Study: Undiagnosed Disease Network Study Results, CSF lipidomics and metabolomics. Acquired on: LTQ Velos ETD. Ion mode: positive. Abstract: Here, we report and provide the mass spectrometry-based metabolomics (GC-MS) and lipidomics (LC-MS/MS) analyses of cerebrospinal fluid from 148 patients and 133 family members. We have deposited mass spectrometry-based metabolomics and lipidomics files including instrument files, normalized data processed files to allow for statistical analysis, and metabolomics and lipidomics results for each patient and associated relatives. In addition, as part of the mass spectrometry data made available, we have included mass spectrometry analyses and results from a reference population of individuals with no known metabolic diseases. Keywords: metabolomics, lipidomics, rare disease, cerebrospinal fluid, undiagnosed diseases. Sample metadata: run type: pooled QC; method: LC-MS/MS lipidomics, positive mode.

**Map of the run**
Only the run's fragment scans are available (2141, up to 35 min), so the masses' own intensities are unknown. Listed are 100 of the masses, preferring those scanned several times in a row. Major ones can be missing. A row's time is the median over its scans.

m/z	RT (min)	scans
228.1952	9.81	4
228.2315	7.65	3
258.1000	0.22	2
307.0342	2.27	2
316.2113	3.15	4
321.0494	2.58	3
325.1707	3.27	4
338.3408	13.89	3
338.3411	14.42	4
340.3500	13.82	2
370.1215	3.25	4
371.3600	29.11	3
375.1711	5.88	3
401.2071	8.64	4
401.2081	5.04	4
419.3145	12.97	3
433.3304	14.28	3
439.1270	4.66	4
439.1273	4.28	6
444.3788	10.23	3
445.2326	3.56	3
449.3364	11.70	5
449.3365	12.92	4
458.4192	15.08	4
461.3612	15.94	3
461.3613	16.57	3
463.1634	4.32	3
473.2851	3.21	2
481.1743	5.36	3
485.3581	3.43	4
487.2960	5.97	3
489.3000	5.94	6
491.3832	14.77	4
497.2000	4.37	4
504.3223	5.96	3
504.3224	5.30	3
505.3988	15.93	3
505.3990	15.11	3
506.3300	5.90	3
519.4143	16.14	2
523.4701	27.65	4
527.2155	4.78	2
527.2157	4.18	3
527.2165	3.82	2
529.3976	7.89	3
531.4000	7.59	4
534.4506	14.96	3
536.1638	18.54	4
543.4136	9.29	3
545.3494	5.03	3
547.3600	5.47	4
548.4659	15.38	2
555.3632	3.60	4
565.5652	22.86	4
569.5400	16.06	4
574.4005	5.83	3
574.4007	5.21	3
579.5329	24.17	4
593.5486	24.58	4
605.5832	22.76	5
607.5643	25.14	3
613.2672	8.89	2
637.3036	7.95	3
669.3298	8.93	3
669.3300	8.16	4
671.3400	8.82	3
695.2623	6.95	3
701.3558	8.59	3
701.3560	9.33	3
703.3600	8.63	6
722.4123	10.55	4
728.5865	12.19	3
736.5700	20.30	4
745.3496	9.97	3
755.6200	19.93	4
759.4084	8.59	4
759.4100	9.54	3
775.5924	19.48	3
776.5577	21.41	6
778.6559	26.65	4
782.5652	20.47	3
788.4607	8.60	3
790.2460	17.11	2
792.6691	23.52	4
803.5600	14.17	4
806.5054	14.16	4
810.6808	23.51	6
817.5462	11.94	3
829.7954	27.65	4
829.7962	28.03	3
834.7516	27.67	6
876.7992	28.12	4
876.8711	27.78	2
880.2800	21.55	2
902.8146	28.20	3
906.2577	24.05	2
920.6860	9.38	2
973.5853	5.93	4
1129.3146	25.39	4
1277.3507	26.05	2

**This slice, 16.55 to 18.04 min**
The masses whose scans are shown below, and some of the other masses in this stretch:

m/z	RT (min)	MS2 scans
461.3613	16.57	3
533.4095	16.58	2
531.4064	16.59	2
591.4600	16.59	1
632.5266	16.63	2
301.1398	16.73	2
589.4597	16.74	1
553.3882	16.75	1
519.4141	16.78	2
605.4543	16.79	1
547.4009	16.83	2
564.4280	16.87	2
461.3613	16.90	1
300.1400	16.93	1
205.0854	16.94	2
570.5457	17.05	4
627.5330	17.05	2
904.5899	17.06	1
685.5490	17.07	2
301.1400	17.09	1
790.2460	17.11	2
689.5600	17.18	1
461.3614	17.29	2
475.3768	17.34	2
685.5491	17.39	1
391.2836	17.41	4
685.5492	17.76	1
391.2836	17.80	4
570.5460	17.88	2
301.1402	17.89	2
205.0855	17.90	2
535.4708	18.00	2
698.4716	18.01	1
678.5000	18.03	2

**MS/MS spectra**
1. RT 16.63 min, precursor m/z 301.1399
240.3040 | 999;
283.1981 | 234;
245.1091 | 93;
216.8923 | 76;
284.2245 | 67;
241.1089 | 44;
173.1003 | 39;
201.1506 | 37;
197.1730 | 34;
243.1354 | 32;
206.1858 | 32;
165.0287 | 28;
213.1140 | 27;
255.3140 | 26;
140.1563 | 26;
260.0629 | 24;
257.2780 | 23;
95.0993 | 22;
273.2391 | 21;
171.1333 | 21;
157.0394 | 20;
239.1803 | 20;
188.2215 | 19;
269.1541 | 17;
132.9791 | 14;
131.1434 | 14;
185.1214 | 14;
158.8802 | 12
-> Ion formula C16H22NaO4+; adduct and structure open. This ion alone may not settle the call.

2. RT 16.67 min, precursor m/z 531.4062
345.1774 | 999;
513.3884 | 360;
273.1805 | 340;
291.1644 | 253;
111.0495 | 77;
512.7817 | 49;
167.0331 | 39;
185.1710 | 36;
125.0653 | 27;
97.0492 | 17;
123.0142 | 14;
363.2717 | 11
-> Best ion formula, uncertain: C30H59O5S+. This scan alone may not settle the call. Much of the strong signal is not assigned to this ion.

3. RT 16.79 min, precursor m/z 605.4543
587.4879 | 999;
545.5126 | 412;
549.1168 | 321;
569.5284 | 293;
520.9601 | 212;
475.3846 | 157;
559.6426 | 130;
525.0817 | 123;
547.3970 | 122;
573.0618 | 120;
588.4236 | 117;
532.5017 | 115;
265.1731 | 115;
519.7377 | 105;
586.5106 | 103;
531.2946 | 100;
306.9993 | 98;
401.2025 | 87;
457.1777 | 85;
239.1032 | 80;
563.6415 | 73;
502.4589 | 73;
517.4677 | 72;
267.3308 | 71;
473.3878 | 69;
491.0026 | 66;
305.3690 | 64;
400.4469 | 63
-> Best ion formula, uncertain: C40H61O4+. This scan alone may not settle the call. Much of the strong signal is not assigned to this ion.

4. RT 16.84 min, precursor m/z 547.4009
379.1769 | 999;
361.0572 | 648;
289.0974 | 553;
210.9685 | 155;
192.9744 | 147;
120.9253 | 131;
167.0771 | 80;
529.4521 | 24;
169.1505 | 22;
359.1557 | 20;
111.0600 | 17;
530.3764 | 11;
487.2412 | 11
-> Best ion formula, uncertain: C30H59O6S+. This scan alone may not settle the call. Much of the strong signal is not assigned to this ion.

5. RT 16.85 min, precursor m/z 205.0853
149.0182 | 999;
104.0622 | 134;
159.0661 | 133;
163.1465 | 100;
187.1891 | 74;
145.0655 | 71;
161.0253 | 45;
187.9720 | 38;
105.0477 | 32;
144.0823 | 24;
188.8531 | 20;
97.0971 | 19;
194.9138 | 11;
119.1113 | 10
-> Ion formula C12H13O3+; adduct and structure open. This scan alone may not settle the call. Much of the strong signal is not assigned to this ion.

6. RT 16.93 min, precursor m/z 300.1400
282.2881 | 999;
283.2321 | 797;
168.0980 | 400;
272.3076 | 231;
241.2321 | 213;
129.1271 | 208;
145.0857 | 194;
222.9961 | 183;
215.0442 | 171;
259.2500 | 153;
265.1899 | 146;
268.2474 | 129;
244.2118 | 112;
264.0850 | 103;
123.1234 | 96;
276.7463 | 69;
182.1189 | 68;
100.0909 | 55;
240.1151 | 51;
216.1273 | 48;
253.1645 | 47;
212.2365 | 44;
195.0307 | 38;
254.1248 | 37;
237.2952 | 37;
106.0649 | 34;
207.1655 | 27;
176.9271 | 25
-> Neutral losses: C5H8O4 to 168.0980. Small ions: 145.0857 C7H13O3+, 129.1271 C8H17O+.

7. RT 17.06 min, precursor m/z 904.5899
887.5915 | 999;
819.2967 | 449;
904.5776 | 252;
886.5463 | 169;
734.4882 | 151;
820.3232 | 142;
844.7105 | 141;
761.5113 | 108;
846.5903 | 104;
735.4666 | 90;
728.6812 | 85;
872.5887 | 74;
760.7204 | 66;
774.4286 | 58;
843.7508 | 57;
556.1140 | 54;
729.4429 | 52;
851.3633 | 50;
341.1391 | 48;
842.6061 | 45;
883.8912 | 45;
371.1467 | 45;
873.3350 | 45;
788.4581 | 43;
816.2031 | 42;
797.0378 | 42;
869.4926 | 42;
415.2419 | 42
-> Peaks explained: 761.5113 C44H74O8P+, 415.2419 C32H31+, 371.1467 C14H28O9P+, 341.1391 C20H21O5+. Best ion formula, uncertain: C47H87NO13P+.

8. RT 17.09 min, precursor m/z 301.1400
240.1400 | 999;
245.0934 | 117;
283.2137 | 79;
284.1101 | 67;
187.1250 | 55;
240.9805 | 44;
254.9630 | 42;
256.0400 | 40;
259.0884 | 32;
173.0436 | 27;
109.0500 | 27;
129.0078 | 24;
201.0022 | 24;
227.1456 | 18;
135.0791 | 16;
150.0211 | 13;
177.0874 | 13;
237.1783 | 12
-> Ion formula C16H22NaO4+; adduct and structure open. This ion alone may not settle the call.

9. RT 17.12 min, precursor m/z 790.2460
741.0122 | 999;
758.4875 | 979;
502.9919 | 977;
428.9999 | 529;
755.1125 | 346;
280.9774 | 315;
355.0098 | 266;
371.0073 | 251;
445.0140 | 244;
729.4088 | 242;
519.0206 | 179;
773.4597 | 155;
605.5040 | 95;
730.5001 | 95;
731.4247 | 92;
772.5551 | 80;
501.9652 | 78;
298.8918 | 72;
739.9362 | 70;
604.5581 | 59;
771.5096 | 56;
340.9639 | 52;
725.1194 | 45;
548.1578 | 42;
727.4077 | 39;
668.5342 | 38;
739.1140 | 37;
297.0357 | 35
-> Likely siloxane background ion. This scan alone may not settle the call.

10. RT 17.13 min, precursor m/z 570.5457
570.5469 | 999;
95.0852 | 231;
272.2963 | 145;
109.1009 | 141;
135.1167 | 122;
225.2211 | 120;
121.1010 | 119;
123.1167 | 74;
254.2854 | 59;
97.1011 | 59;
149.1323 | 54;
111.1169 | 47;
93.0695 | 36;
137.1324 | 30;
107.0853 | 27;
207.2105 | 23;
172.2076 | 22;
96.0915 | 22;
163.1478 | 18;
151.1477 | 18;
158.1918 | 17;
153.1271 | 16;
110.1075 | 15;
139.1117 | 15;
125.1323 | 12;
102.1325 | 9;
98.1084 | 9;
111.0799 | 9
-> Small ions: 135.1167 C10H15+, 123.1167 C9H15+, 121.1010 C9H13+, 109.1009 C8H13+, 95.0852 C7H11+.

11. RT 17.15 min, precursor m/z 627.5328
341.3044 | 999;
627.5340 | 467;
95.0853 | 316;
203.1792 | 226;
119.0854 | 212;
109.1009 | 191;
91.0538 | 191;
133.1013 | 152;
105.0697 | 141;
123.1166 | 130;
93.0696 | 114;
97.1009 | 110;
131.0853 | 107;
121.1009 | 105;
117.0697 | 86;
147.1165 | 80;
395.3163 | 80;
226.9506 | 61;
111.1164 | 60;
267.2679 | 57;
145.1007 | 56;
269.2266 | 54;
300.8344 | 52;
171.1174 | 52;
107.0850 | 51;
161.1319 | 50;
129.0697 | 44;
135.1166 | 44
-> Best ion formula, uncertain: C41H71O4+.

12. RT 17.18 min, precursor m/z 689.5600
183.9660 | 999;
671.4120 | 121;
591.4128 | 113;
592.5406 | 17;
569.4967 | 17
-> Best ion formula, uncertain: C38H78N2O6P+. This scan alone may not settle the call.

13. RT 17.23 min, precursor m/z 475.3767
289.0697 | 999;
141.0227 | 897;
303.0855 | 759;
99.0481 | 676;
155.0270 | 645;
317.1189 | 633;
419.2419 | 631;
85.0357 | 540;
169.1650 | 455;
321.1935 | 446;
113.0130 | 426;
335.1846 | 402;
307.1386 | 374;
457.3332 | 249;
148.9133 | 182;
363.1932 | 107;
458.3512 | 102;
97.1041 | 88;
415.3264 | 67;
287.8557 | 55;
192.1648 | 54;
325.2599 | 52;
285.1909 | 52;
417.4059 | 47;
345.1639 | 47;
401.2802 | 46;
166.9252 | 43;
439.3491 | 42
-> Best ion formula, uncertain: C30H51O4+. This scan alone may not settle the call. Much of the strong signal is not assigned to this ion.

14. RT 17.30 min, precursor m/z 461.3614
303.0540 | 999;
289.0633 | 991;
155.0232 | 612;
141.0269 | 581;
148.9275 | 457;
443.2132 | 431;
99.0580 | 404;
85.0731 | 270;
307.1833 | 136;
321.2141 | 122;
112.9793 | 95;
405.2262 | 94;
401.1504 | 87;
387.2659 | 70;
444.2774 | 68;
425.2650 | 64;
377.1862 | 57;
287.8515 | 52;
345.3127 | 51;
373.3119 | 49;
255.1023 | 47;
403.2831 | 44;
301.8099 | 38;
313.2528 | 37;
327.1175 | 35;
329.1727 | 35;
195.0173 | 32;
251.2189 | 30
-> Ion formula C29H49O4+; adduct and structure open. This scan alone may not settle the call. Much of the strong signal is not assigned to this ion.

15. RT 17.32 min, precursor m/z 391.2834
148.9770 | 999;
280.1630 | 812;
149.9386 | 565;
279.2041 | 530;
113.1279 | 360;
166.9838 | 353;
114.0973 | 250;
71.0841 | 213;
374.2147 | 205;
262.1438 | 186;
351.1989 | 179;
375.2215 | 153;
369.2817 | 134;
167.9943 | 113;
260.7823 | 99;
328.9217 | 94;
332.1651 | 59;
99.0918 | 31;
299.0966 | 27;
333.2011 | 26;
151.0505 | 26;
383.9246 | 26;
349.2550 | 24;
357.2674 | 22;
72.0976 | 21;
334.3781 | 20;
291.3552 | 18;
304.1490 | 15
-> Best ion formula, uncertain: C24H39O4+. This scan alone may not settle the call. Much of the strong signal is not assigned to this ion.

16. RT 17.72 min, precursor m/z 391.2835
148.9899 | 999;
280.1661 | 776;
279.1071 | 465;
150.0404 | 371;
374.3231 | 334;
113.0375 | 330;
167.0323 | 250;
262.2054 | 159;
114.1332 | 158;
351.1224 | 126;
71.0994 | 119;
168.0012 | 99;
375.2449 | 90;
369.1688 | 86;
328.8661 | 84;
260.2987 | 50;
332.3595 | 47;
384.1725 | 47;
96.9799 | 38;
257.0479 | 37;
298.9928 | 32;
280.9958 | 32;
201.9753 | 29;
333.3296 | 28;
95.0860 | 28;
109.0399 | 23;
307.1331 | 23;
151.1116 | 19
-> Ion C24H39O4+, likely [M+H]+ of C24H38O4; structure open. Much of the strong signal is not assigned to this ion.

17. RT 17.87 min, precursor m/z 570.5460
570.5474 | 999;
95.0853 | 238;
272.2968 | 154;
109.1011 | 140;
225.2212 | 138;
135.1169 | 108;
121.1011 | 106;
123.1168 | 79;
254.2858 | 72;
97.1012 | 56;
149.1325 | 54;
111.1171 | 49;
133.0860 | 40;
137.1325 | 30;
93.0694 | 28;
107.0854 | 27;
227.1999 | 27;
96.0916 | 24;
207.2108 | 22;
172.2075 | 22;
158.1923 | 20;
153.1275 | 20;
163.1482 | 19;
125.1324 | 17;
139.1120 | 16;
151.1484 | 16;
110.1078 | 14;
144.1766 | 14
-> Small ions: 135.1169 C10H15+, 123.1168 C9H15+, 121.1011 C9H13+, 109.1011 C8H13+, 95.0853 C7H11+.

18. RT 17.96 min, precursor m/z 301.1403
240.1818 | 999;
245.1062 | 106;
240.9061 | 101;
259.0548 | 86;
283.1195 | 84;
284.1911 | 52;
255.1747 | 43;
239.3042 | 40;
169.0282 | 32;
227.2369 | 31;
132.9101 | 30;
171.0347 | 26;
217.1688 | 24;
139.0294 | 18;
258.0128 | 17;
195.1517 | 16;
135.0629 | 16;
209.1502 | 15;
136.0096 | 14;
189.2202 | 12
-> Ion formula C16H22NaO4+; adduct and structure open. This ion alone may not settle the call.

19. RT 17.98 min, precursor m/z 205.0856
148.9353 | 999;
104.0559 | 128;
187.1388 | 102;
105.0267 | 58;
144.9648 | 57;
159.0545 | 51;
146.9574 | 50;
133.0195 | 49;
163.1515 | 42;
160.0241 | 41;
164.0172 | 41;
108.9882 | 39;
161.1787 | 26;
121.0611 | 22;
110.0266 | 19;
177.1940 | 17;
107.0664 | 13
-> Best ion formula, uncertain: C12H13O3+. This scan alone may not settle the call. Much of the strong signal is not assigned to this ion.

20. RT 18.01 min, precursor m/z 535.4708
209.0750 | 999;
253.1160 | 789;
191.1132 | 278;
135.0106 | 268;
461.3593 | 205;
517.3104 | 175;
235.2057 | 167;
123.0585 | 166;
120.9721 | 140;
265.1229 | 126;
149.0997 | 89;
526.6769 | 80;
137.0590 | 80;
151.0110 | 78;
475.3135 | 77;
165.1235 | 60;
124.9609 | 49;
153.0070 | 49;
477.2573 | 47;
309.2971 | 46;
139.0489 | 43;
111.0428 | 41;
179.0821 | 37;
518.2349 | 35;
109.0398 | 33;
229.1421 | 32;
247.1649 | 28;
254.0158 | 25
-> Ion formula C34H63O4+; adduct and structure open. This scan alone may not settle the call. Much of the strong signal is not assigned to this ion.

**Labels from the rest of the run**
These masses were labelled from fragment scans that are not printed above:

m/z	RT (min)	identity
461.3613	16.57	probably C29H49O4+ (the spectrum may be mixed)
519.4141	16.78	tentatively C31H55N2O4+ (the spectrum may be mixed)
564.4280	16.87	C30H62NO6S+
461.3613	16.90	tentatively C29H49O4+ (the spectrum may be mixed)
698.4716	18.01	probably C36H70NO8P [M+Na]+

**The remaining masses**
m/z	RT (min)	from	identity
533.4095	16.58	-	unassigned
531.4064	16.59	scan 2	tentatively C30H59O5S+ (the spectrum may be mixed)
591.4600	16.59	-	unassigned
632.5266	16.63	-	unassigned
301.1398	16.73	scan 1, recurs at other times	probably C16H22NaO4+ (perhaps background, or a peak's tail)
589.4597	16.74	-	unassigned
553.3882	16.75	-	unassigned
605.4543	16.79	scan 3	tentatively C40H61O4+ (the spectrum may be mixed)
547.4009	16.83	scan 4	tentatively C30H59O6S+ (the spectrum may be mixed)
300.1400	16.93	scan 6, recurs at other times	unassigned (perhaps background, or a peak's tail)
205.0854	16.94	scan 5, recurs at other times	probably C12H13O3+ (the spectrum may be mixed) (perhaps background, or a peak's tail)
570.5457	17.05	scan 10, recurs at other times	unassigned (perhaps background, or a peak's tail)
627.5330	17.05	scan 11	tentatively C41H71O4+
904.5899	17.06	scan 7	tentatively C47H87NO13P+
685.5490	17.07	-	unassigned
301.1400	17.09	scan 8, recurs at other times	probably C16H22NaO4+ (perhaps background, or a peak's tail)
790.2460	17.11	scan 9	probably a siloxane background ion
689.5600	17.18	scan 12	tentatively C38H78N2O6P+
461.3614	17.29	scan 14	probably C29H49O4+ (the spectrum may be mixed)
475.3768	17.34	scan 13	tentatively C30H51O4+ (the spectrum may be mixed)
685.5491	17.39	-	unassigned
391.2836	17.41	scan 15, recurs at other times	tentatively C24H39O4+ (the spectrum may be mixed) (perhaps background, or a peak's tail)
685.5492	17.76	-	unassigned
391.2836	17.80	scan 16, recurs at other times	probably C24H38O4 [M+H]+ (the spectrum may be mixed) (perhaps background, or a peak's tail)
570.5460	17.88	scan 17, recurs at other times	unassigned (perhaps background, or a peak's tail)
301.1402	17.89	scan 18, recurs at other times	probably C16H22NaO4+ (perhaps background, or a peak's tail)
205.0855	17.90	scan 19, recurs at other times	tentatively C12H13O3+ (the spectrum may be mixed) (perhaps background, or a peak's tail)
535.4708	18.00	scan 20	probably C34H63O4+ (the spectrum may be mixed)
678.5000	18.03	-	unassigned